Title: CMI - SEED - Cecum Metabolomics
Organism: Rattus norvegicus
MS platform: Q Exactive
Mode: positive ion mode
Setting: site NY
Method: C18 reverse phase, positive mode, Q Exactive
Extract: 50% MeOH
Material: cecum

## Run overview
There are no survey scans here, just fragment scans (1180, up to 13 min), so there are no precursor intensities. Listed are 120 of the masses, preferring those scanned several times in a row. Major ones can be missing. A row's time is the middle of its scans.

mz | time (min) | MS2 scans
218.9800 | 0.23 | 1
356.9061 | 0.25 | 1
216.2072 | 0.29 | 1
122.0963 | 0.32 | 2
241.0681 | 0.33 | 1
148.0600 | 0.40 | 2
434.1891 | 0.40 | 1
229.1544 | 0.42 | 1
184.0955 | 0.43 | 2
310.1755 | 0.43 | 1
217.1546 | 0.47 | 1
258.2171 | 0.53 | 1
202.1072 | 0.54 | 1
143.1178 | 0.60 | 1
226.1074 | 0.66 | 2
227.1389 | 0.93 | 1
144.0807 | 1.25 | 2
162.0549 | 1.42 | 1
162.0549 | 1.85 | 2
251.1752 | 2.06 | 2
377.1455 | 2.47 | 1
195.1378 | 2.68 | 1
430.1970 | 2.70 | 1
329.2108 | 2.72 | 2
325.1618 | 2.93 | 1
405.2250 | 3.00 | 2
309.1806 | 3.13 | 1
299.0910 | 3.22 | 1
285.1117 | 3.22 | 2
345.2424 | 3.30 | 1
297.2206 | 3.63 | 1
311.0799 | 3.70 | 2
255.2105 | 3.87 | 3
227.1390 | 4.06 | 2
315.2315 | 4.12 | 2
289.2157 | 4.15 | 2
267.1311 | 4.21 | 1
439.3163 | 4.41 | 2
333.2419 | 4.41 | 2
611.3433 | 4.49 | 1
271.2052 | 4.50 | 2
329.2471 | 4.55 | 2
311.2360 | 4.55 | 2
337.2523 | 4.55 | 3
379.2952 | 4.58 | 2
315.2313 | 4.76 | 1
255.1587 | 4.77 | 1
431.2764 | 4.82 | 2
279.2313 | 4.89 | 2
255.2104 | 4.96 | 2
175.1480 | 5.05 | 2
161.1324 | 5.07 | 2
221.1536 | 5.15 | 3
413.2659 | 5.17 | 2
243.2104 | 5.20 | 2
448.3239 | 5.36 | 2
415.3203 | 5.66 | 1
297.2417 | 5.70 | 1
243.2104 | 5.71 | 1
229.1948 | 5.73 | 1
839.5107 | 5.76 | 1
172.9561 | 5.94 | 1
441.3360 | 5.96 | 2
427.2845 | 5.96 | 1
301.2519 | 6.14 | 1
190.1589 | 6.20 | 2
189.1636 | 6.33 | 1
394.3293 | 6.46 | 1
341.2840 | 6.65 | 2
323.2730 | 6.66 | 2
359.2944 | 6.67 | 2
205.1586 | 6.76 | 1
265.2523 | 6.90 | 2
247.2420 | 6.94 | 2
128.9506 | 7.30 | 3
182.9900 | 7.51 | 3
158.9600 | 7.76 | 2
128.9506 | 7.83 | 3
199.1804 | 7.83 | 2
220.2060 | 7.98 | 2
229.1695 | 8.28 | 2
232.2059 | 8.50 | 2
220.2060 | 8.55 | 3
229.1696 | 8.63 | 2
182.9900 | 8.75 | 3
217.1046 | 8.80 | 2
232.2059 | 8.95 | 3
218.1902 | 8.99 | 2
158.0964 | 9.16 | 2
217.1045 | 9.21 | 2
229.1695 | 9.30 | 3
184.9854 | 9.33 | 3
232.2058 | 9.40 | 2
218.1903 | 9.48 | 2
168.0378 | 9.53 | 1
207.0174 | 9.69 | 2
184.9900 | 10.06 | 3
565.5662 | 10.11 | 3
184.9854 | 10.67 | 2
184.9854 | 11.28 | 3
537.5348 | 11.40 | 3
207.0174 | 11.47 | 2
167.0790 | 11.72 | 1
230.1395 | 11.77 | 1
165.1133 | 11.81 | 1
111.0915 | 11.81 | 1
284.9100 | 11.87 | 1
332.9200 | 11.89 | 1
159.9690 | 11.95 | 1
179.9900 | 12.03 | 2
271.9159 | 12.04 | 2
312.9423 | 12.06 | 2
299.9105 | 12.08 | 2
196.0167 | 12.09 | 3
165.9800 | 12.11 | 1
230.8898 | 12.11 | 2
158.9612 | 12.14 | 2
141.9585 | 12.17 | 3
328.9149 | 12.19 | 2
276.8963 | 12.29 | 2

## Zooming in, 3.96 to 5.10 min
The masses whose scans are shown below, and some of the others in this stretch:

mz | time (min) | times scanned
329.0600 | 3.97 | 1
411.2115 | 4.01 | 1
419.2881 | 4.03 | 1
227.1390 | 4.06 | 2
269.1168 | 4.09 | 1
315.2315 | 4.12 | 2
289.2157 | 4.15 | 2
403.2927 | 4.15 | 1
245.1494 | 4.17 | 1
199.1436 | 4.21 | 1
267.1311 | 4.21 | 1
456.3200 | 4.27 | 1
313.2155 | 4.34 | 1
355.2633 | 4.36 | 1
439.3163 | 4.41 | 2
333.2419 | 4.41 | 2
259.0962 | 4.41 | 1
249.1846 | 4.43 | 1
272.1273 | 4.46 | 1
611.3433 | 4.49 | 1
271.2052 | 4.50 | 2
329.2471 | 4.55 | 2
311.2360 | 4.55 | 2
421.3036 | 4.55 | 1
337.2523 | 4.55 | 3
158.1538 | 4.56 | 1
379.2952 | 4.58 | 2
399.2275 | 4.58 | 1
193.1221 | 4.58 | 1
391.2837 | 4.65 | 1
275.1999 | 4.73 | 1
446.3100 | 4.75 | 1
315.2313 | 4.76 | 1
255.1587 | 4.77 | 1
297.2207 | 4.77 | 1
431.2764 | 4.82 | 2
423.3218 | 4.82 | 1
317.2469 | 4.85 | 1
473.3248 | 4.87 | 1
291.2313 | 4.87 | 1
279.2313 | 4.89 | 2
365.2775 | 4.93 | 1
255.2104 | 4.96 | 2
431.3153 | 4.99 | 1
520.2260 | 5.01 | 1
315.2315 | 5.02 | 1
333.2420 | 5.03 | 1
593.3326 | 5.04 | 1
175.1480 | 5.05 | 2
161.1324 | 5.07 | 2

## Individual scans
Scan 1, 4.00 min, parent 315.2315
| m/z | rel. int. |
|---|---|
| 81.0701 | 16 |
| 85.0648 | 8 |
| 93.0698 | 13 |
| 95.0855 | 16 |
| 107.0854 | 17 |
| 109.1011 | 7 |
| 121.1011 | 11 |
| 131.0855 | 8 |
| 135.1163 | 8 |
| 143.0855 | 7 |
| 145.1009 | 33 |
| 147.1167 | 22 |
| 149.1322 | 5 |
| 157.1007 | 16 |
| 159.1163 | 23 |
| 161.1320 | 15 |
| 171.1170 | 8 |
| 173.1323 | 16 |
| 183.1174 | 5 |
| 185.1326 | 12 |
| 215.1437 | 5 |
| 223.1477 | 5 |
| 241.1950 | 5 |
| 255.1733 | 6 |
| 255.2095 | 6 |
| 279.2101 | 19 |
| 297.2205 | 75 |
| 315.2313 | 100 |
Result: The ion is C21H31O2+. Class: Steroids and steroid derivatives.
Peaks: 81.0701 C6H9+; 85.0648 C5H9O+; 93.0698 C7H9+; 95.0855 C7H11+; 107.0854 C8H11+; 109.1011 C8H13+; 121.1011 C9H13+; 131.0855 C10H11+; 135.1163 C10H15+; 143.0855 C11H11+; 145.1009 C11H13+; 147.1167 C11H15+; 149.1322 C11H17+; 157.1007 C12H13+; 159.1163 C12H15+; 161.1320 C12H17+; 171.1170 C13H15+; 173.1323 C13H17+; 183.1174 C14H15+; 185.1326 C14H17+; 215.1437 C15H19O+; 241.1950 C18H25+; 255.1733 C18H23O+; 279.2101 C21H27+; 297.2205 C21H29O+; 315.2313 C21H31O2+ precursor
Ranked candidates for C21H30O2 [M+H]+: CC(=O)C1CCC2=C3CC=C4CC(O)CCC4(C)C3CCC21C 24%; not listed 76%

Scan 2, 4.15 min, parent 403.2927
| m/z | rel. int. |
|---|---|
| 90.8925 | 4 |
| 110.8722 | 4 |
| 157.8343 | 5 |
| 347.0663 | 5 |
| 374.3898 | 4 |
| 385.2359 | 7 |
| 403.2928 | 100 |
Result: The ion is C22H40N2NaO3+. Another ion of the same compound would help confirm this.

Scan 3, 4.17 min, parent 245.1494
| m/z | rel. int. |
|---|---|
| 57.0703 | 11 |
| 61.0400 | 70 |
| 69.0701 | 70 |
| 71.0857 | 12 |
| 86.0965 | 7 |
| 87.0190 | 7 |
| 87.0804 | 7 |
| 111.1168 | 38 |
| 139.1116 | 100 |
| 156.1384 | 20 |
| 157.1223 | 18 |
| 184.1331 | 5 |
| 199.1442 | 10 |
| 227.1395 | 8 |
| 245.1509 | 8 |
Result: Tentatively 2-(carbamoylcarbamoyl)-2-ethyl-3-methylhexanoic acid, CCCC(C)C(CC)(C(=O)O)C(=O)NC(N)=O (C11H20N2O4, [M+H]+).
Peaks: 57.0703 C4H9+; 69.0701 C5H9+; 71.0857 C5H11+; 86.0965 C5H12N+; 87.0190 C2H3N2O2+; 87.0804 C5H11O+; 111.1168 C8H15+; 139.1116 C9H15O+; 156.1384 C9H18NO+; 157.1223 C9H17O2+; 184.1331 C10H18NO2+; 199.1442 C10H19N2O2+; 227.1395 C11H19N2O3+; 245.1509 C11H21N2O4+ precursor
Ranked candidates for C11H20N2O4 [M+H]+: 2-(carbamoylcarbamoyl)-2-ethyl-3-methylhexanoic acid, CCCC(C)C(CC)(C(=O)O)C(=O)NC(N)=O 67%; not listed 33%

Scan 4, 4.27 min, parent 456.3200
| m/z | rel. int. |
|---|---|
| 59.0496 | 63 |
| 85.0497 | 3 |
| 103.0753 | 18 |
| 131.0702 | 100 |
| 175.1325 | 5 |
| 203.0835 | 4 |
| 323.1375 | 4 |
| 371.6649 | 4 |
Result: Small ions: 131.0702 C6H11O3+, 103.0753 C5H11O2+, 59.0496 C3H7O+. Formula: undetermined. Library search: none.

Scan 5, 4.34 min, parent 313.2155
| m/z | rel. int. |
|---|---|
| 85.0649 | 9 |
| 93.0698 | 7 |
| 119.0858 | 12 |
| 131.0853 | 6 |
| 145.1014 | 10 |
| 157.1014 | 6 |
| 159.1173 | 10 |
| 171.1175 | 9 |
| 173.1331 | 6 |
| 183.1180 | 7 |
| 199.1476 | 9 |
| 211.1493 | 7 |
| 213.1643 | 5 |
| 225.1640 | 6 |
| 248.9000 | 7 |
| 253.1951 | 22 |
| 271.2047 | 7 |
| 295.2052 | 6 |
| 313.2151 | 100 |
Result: The ion is C21H29O2+.
Peaks: 85.0649 C5H9O+; 93.0698 C7H9+; 119.0858 C9H11+; 131.0853 C10H11+; 145.1014 C11H13+; 157.1014 C12H13+; 159.1173 C12H15+; 171.1175 C13H15+; 173.1331 C13H17+; 199.1476 C15H19+; 213.1643 C16H21+; 225.1640 C17H21+; 253.1951 C19H25+; 271.2047 C19H27O+; 295.2052 C21H27O+; 313.2151 C21H29O2+ precursor

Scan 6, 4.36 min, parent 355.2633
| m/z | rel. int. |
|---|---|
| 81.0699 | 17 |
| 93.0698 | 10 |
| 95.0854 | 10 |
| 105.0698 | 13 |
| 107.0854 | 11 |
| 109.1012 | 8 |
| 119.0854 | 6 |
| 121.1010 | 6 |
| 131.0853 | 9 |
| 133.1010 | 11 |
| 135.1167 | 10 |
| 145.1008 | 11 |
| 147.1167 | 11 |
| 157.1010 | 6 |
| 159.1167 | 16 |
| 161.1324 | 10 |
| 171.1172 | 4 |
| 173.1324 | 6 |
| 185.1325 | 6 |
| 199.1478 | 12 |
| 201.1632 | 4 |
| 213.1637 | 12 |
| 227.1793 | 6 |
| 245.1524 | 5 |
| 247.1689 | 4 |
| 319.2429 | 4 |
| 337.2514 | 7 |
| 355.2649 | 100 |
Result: The ion is C24H35O2+. Class: Steroids and steroid derivatives.
Peaks: 81.0699 C6H9+; 93.0698 C7H9+; 95.0854 C7H11+; 105.0698 C8H9+; 107.0854 C8H11+; 109.1012 C8H13+; 119.0854 C9H11+; 121.1010 C9H13+; 131.0853 C10H11+; 133.1010 C10H13+; 135.1167 C10H15+; 145.1008 C11H13+; 147.1167 C11H15+; 157.1010 C12H13+; 159.1167 C12H15+; 161.1324 C12H17+; 171.1172 C13H15+; 173.1324 C13H17+; 185.1325 C14H17+; 199.1478 C15H19+; 201.1632 C15H21+; 213.1637 C16H21+; 227.1793 C17H23+; 247.1689 C16H23O2+; 319.2429 C24H31+; 337.2514 C24H33O+; 355.2649 C24H35O2+ precursor

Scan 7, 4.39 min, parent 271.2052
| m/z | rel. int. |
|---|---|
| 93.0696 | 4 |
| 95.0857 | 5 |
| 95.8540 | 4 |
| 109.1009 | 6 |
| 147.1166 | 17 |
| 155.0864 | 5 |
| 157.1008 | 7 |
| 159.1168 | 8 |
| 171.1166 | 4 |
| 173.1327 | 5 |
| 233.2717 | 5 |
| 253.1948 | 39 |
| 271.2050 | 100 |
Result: The ion is C19H27O+.
Peaks: 93.0696 C7H9+; 95.0857 C7H11+; 109.1009 C8H13+; 147.1166 C11H15+; 155.0864 C12H11+; 157.1008 C12H13+; 159.1168 C12H15+; 171.1166 C13H15+; 173.1327 C13H17+; 253.1948 C19H25+; 271.2050 C19H27O+ precursor

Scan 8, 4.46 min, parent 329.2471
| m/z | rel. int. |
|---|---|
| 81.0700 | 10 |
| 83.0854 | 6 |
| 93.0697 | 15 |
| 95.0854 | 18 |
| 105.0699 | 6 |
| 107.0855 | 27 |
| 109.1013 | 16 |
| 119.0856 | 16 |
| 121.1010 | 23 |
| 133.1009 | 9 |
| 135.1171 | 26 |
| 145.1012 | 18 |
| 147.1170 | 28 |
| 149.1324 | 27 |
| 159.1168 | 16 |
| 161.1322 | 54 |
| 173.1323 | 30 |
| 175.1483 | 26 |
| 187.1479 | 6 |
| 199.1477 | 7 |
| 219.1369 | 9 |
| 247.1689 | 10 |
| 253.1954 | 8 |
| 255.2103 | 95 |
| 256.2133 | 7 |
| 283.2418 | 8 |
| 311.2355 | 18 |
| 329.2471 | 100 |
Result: The ion is C22H33O2+.
Peaks: 81.0700 C6H9+; 83.0854 C6H11+; 93.0697 C7H9+; 95.0854 C7H11+; 105.0699 C8H9+; 107.0855 C8H11+; 109.1013 C8H13+; 119.0856 C9H11+; 121.1010 C9H13+; 133.1009 C10H13+; 135.1171 C10H15+; 145.1012 C11H13+; 147.1170 C11H15+; 149.1324 C11H17+; 159.1168 C12H15+; 161.1322 C12H17+; 173.1323 C13H17+; 175.1483 C13H19+; 187.1479 C14H19+; 199.1477 C15H19+; 219.1369 C14H19O2+; 247.1689 C16H23O2+; 253.1954 C19H25+; 255.2103 C19H27+; 283.2418 C21H31+; 329.2471 C22H33O2+ precursor

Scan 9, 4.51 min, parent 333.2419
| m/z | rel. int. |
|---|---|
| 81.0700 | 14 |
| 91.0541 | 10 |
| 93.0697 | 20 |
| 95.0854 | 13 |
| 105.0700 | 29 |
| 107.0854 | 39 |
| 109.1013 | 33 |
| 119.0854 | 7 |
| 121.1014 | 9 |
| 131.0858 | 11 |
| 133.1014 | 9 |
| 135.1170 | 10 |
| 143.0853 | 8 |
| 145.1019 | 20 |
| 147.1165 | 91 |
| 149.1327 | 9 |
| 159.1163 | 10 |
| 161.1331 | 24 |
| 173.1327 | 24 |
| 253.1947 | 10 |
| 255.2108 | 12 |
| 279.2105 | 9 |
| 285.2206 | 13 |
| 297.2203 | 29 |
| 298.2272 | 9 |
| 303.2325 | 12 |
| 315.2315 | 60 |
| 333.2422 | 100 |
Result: Level 3: related to the [M+H-H2O]+ ion of Deoxycholic acid, CC(CCC(=O)O)C1CCC2C3CCC4CC(O)CCC4(C)C3CC(O)C12C, with -C3H6 (-42.0470 Da). (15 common, 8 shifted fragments) Ion formula C21H33O3+. The link is tentative.
Peaks: 81.0700 C6H9+; 91.0541 C7H7+; 93.0697 C7H9+; 95.0854 C7H11+; 105.0700 C8H9+; 107.0854 C8H11+; 109.1013 C8H13+; 119.0854 C9H11+; 121.1014 C9H13+; 131.0858 C10H11+; 133.1014 C10H13+; 135.1170 C10H15+; 143.0853 C11H11+; 145.1019 C11H13+; 147.1165 C11H15+; 149.1327 C11H17+; 159.1163 C12H15+; 161.1331 C12H17+; 173.1327 C13H17+; 279.2105 C21H27+; 297.2203 C21H29O+; 315.2315 C21H31O2+; 333.2422 C21H33O3+ precursor

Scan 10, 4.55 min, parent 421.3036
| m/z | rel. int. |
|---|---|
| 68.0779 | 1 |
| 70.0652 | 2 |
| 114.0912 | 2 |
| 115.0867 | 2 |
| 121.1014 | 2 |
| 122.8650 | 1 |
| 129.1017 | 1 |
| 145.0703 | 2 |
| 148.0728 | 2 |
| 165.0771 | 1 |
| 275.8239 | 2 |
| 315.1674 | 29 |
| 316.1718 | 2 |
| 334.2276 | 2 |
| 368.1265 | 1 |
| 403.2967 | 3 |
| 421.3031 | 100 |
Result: Small ions: 121.1014 C9H13+, 115.0867 C5H11N2O+, 114.0912 C6H12NO+, 70.0652 C4H8N+. Formula: undetermined. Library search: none.

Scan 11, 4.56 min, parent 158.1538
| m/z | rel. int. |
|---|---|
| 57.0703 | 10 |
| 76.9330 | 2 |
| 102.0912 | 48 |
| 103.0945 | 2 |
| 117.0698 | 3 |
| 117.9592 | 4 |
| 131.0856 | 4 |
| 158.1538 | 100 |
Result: C9H20NO+; most likely C9H19NO as [M+H]+. No structure assigned. A better scan would help confirm this.
Peaks: 57.0703 C4H9+; 102.0912 C5H12NO+; 158.1538 C9H20NO+ precursor

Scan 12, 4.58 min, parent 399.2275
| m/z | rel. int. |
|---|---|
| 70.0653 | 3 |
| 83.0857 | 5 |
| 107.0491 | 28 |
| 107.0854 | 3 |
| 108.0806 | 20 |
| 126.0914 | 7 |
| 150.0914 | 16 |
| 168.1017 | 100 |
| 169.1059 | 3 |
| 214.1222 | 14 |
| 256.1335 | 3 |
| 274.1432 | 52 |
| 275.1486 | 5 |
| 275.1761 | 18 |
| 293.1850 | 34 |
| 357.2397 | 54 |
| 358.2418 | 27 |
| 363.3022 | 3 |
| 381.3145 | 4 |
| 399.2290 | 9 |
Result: C23H31N2O4+; most likely C23H30N2O4 as [M+H]+. No structure assigned. A better scan would help confirm this.
Peaks: 83.0857 C6H11+; 107.0491 C7H7O+; 108.0806 C7H10N+; 126.0914 C7H12NO+; 150.0914 C9H12NO+; 168.1017 C9H14NO2+; 214.1222 C14H16NO+; 274.1432 C16H20NO3+; 275.1761 C16H23N2O2+; 293.1850 C16H25N2O3+; 399.2290 C23H31N2O4+ precursor

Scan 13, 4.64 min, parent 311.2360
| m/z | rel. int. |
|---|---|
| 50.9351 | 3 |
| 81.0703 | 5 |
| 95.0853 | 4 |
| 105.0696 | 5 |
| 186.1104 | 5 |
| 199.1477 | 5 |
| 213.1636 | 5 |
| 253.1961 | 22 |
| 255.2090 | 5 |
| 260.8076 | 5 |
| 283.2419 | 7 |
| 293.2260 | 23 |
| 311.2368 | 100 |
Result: The ion is C22H31O+.
Peaks: 81.0703 C6H9+; 95.0853 C7H11+; 105.0696 C8H9+; 199.1477 C15H19+; 213.1636 C16H21+; 283.2419 C21H31+; 293.2260 C22H29+; 311.2368 C22H31O+ precursor
Ranked candidates for C22H34O3 [M+H-2H2O]+: CC(C=O)C1CCC2C3C(O)C=C4CC(O)CCC4(C)C3CCC12C 14%; 3Beta-Hydroxy-23,24-Bisnorchol-5-Enic Acid, CC(C(=O)O)C1CCC2C3CC=C4CC(O)CCC4(C)C3CCC12C 7%; CC12CCC(O)C=C1CCC1C2CCC2(C)C1CCC21CCC(O)O1 6%; CC1C(O)OC2CC3C4CC=C5CC(O)CCC5(C)C4CCC3(C)C21 4%; not listed 69%

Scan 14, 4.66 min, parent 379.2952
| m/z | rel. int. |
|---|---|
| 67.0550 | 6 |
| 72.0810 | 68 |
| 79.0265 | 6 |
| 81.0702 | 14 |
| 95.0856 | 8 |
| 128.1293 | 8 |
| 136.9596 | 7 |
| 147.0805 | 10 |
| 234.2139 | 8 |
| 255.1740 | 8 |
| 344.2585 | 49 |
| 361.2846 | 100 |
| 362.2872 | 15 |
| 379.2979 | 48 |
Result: C22H39N2O3+; most likely C22H38N2O3 as [M+H]+. No structure assigned.
Peaks: 67.0550 C5H7+; 72.0810 C4H10N+; 81.0702 C6H9+; 95.0856 C7H11+; 147.0805 C10H11O+; 344.2585 C22H34NO2+; 361.2846 C22H37N2O2+; 379.2979 C22H39N2O3+ precursor

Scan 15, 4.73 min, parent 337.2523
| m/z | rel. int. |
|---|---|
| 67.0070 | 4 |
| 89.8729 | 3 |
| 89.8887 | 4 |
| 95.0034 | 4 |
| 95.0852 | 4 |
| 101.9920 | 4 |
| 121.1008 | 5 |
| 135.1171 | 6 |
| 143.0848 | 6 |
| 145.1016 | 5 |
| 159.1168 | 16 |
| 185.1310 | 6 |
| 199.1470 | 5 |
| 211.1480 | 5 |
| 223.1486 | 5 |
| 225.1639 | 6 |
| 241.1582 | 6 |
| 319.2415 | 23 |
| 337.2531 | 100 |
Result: Tentative composition C24H33O+.
Peaks: 95.0852 C7H11+; 121.1008 C9H13+; 135.1171 C10H15+; 143.0848 C11H11+; 145.1016 C11H13+; 159.1168 C12H15+; 199.1470 C15H19+; 211.1480 C16H19+; 223.1486 C17H19+; 225.1639 C17H21+; 241.1582 C17H21O+; 319.2415 C24H31+; 337.2531 C24H33O+ precursor

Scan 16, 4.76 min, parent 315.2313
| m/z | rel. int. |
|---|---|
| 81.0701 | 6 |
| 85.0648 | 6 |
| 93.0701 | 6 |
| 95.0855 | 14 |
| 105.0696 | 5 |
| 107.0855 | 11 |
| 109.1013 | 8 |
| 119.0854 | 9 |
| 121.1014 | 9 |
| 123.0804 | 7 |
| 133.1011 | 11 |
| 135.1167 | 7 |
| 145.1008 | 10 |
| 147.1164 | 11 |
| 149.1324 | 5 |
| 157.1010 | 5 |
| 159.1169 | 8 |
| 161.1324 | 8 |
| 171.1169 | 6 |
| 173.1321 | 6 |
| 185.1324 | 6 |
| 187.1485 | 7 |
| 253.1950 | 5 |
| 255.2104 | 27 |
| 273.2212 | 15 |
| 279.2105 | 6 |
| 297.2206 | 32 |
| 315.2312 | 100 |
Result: The ion is C21H31O2+. Class: Steroids and steroid derivatives.
Peaks: 81.0701 C6H9+; 85.0648 C5H9O+; 93.0701 C7H9+; 95.0855 C7H11+; 105.0696 C8H9+; 107.0855 C8H11+; 109.1013 C8H13+; 119.0854 C9H11+; 121.1014 C9H13+; 123.0804 C8H11O+; 133.1011 C10H13+; 135.1167 C10H15+; 145.1008 C11H13+; 147.1164 C11H15+; 149.1324 C11H17+; 157.1010 C12H13+; 159.1169 C12H15+; 161.1324 C12H17+; 171.1169 C13H15+; 173.1321 C13H17+; 185.1324 C14H17+; 187.1485 C14H19+; 253.1950 C19H25+; 255.2104 C19H27+; 273.2212 C19H29O+; 279.2105 C21H27+; 297.2206 C21H29O+; 315.2312 C21H31O2+ precursor
Ranked candidates: 5beta-pregn-11-ene-3,20-dione, CC(=O)C1CCC2C3CCC4CC(=O)CCC4(C)C3C=CC12C as [M+H]+ 37%; 5beta-dihydrodeoxycorticosterone, CC12CCC(=O)CC1CCC1C2CCC2(C)C(C(=O)CO)CCC12 as [M+H-H2O]+ 4%; not listed 59%

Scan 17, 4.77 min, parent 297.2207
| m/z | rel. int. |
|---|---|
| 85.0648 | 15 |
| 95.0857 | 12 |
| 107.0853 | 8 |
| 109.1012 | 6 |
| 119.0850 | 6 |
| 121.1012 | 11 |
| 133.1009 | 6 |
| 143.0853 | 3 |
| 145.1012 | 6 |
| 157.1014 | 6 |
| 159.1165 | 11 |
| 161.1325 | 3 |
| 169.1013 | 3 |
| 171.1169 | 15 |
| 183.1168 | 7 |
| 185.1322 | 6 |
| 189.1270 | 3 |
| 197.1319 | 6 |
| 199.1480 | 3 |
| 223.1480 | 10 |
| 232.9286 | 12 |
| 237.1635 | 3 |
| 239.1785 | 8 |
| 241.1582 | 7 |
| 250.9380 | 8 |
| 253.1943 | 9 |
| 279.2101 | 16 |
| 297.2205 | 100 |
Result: The ion is C21H29O+.
Peaks: 85.0648 C5H9O+; 95.0857 C7H11+; 107.0853 C8H11+; 109.1012 C8H13+; 119.0850 C9H11+; 121.1012 C9H13+; 133.1009 C10H13+; 143.0853 C11H11+; 145.1012 C11H13+; 157.1014 C12H13+; 159.1165 C12H15+; 161.1325 C12H17+; 169.1013 C13H13+; 171.1169 C13H15+; 183.1168 C14H15+; 185.1322 C14H17+; 189.1270 C13H17O+; 197.1319 C15H17+; 199.1480 C15H19+; 223.1480 C17H19+; 237.1635 C18H21+; 239.1785 C18H23+; 241.1582 C17H21O+; 253.1943 C19H25+; 279.2101 C21H27+; 297.2205 C21H29O+ precursor

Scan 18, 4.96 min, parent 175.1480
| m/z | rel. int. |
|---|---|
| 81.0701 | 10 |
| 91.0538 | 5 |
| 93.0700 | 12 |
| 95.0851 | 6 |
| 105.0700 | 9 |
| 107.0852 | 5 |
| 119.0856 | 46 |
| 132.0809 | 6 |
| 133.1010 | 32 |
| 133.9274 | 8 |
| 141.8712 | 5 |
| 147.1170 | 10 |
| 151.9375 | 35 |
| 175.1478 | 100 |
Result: The ion is C13H19+.
Peaks: 81.0701 C6H9+; 91.0538 C7H7+; 93.0700 C7H9+; 95.0851 C7H11+; 105.0700 C8H9+; 107.0852 C8H11+; 119.0856 C9H11+; 133.1010 C10H13+; 147.1170 C11H15+; 175.1478 C13H19+ precursor

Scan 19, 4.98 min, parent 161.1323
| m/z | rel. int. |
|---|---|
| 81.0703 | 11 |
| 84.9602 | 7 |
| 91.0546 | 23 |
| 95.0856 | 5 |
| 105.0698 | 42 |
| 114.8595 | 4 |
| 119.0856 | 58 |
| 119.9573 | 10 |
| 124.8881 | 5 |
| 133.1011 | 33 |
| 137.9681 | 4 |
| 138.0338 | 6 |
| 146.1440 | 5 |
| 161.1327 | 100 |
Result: The ion is C12H17+.
Peaks: 81.0703 C6H9+; 91.0546 C7H7+; 95.0856 C7H11+; 105.0698 C8H9+; 119.0856 C9H11+; 133.1011 C10H13+; 161.1327 C12H17+ precursor

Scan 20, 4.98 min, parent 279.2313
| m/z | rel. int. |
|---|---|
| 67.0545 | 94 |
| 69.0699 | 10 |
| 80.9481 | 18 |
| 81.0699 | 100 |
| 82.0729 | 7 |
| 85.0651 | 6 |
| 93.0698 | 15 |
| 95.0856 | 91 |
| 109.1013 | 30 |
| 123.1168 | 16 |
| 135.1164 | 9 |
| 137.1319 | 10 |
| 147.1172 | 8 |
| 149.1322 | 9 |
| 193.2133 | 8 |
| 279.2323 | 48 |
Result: The ion is C18H31O2+.
Peaks: 67.0545 C5H7+; 69.0699 C5H9+; 81.0699 C6H9+; 85.0651 C5H9O+; 93.0698 C7H9+; 95.0856 C7H11+; 109.1013 C8H13+; 123.1168 C9H15+; 135.1164 C10H15+; 137.1319 C10H17+; 147.1172 C11H15+; 149.1322 C11H17+; 279.2323 C18H31O2+ precursor

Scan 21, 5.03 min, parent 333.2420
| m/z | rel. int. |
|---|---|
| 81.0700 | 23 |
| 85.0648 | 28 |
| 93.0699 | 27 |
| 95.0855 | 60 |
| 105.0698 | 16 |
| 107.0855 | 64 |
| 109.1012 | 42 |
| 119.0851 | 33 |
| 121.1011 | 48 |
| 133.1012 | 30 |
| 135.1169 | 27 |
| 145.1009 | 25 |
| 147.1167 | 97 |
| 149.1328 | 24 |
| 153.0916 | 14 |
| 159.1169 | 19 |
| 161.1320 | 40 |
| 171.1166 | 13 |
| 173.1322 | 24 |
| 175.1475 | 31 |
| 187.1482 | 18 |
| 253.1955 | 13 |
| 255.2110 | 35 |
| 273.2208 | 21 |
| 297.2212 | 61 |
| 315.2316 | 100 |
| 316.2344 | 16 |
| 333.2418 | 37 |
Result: C21H33O3+; most likely C21H32O3 as [M+H]+. No structure assigned.
Peaks: 81.0700 C6H9+; 85.0648 C5H9O+; 93.0699 C7H9+; 95.0855 C7H11+; 105.0698 C8H9+; 107.0855 C8H11+; 109.1012 C8H13+; 119.0851 C9H11+; 121.1011 C9H13+; 133.1012 C10H13+; 135.1169 C10H15+; 145.1009 C11H13+; 147.1167 C11H15+; 149.1328 C11H17+; 153.0916 C9H13O2+; 159.1169 C12H15+; 161.1320 C12H17+; 171.1166 C13H15+; 173.1322 C13H17+; 175.1475 C13H19+; 187.1482 C14H19+; 253.1955 C19H25+; 255.2110 C19H27+; 273.2208 C19H29O+; 297.2212 C21H29O+; 315.2316 C21H31O2+; 333.2418 C21H33O3+ precursor
Ranked candidates for C21H32O3 [M+H]+: Alfaxalone, CC(=O)C1CCC2C3CCC4CC(O)CCC4(C)C3C(=O)CC12C 24%; CC(=O)C1CCC2C3CCC4CCC(O)CC4(C)C3C(=O)CC12C 6%; CC(=O)C1CCC2C3CCC4CCCC(O)C4(C)C3C(=O)CC12C 5%; CC(=O)C1CCC2C3CCC4CC(O)C(=O)CC4(C)C3CCC12C 5%; CC(=O)C1CCC2(C)C(CCC3C4CCC(=O)OC4(C)CCC32)C1 (in silico) 3%; not listed 57%

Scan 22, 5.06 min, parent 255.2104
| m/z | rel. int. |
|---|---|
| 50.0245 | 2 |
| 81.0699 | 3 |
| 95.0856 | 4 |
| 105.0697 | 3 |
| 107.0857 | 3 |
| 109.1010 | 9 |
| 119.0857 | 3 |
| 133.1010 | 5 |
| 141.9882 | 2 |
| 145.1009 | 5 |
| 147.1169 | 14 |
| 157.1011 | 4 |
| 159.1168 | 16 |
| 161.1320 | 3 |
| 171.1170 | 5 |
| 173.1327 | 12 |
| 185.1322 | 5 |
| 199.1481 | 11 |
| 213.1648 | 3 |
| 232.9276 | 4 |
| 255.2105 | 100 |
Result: The ion is C19H27+.
Peaks: 81.0699 C6H9+; 95.0856 C7H11+; 105.0697 C8H9+; 107.0857 C8H11+; 109.1010 C8H13+; 119.0857 C9H11+; 133.1010 C10H13+; 145.1009 C11H13+; 147.1169 C11H15+; 157.1011 C12H13+; 159.1168 C12H15+; 161.1320 C12H17+; 171.1170 C13H15+; 173.1327 C13H17+; 185.1322 C14H17+; 199.1481 C15H19+; 255.2105 C19H27+ precursor
Ranked candidates for C19H30O2 [M+H-2H2O]+: CC12C=CCC1C1C(O)CC3CC(O)CCC3(C)C1CC2 10%; not listed 90%

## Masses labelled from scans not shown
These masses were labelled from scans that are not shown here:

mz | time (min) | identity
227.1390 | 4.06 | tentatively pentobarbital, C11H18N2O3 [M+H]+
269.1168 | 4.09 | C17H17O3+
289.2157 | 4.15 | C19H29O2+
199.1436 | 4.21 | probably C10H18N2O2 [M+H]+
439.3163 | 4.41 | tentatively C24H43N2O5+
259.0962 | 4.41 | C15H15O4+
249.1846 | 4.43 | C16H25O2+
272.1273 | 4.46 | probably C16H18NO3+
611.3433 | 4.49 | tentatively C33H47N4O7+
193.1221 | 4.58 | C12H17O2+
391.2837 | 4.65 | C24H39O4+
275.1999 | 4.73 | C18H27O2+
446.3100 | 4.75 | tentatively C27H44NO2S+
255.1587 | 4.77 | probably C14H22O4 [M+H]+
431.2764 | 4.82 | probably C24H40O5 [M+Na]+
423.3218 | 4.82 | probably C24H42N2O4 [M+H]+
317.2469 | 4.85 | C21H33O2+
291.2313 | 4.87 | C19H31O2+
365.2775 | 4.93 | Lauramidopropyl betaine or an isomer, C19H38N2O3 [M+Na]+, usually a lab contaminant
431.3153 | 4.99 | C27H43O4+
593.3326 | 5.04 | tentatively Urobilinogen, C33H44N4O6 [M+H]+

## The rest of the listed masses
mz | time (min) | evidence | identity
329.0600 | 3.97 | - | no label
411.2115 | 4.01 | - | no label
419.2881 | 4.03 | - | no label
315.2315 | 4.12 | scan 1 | C21H31O2+
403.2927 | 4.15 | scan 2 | probably C22H40N2NaO3+
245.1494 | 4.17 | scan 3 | tentatively 2-(carbamoylcarbamoyl)-2-ethyl-3-methylhexanoic acid, C11H20N2O4 [M+H]+
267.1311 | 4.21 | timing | probably [M+Na]+ of the molecule that gives 245.1494 (C11H20N2O4)
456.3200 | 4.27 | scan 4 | no label
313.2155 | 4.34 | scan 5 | C21H29O2+
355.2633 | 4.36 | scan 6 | C24H35O2+
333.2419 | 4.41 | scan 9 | C21H33O3+
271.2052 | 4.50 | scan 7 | C19H27O+
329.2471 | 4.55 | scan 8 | C22H33O2+
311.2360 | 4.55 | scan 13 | C22H31O+
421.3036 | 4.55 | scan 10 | no label
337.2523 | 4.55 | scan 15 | tentatively C24H33O+
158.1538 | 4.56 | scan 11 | probably C9H19NO [M+H]+
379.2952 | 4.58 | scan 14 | probably C22H38N2O3 [M+H]+
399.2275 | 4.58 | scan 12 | probably C23H30N2O4 [M+H]+
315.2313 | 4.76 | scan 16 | C21H31O2+
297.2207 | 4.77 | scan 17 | C21H29O+
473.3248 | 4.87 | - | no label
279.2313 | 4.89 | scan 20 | C18H31O2+
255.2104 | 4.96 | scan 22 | C19H27+
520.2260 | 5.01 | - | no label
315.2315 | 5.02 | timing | probably [M+H-H2O]+ of the molecule that gives 333.2420 (C21H32O3)
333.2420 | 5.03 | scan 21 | probably C21H32O3 [M+H]+
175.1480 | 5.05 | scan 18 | C13H19+
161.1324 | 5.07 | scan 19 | C12H17+

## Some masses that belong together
- At 4.17 min, 2 masses probably come from one molecule, tentatively 2-(carbamoylcarbamoyl)-2-ethyl-3-methylhexanoic acid (C11H20N2O4): 245.1494 [M+H]+ and 267.1311 [M+Na]+.
- At 5.03 min, 2 masses probably come from one molecule, C21H32O3: 333.2420 [M+H]+ and 315.2315 [M+H-H2O]+.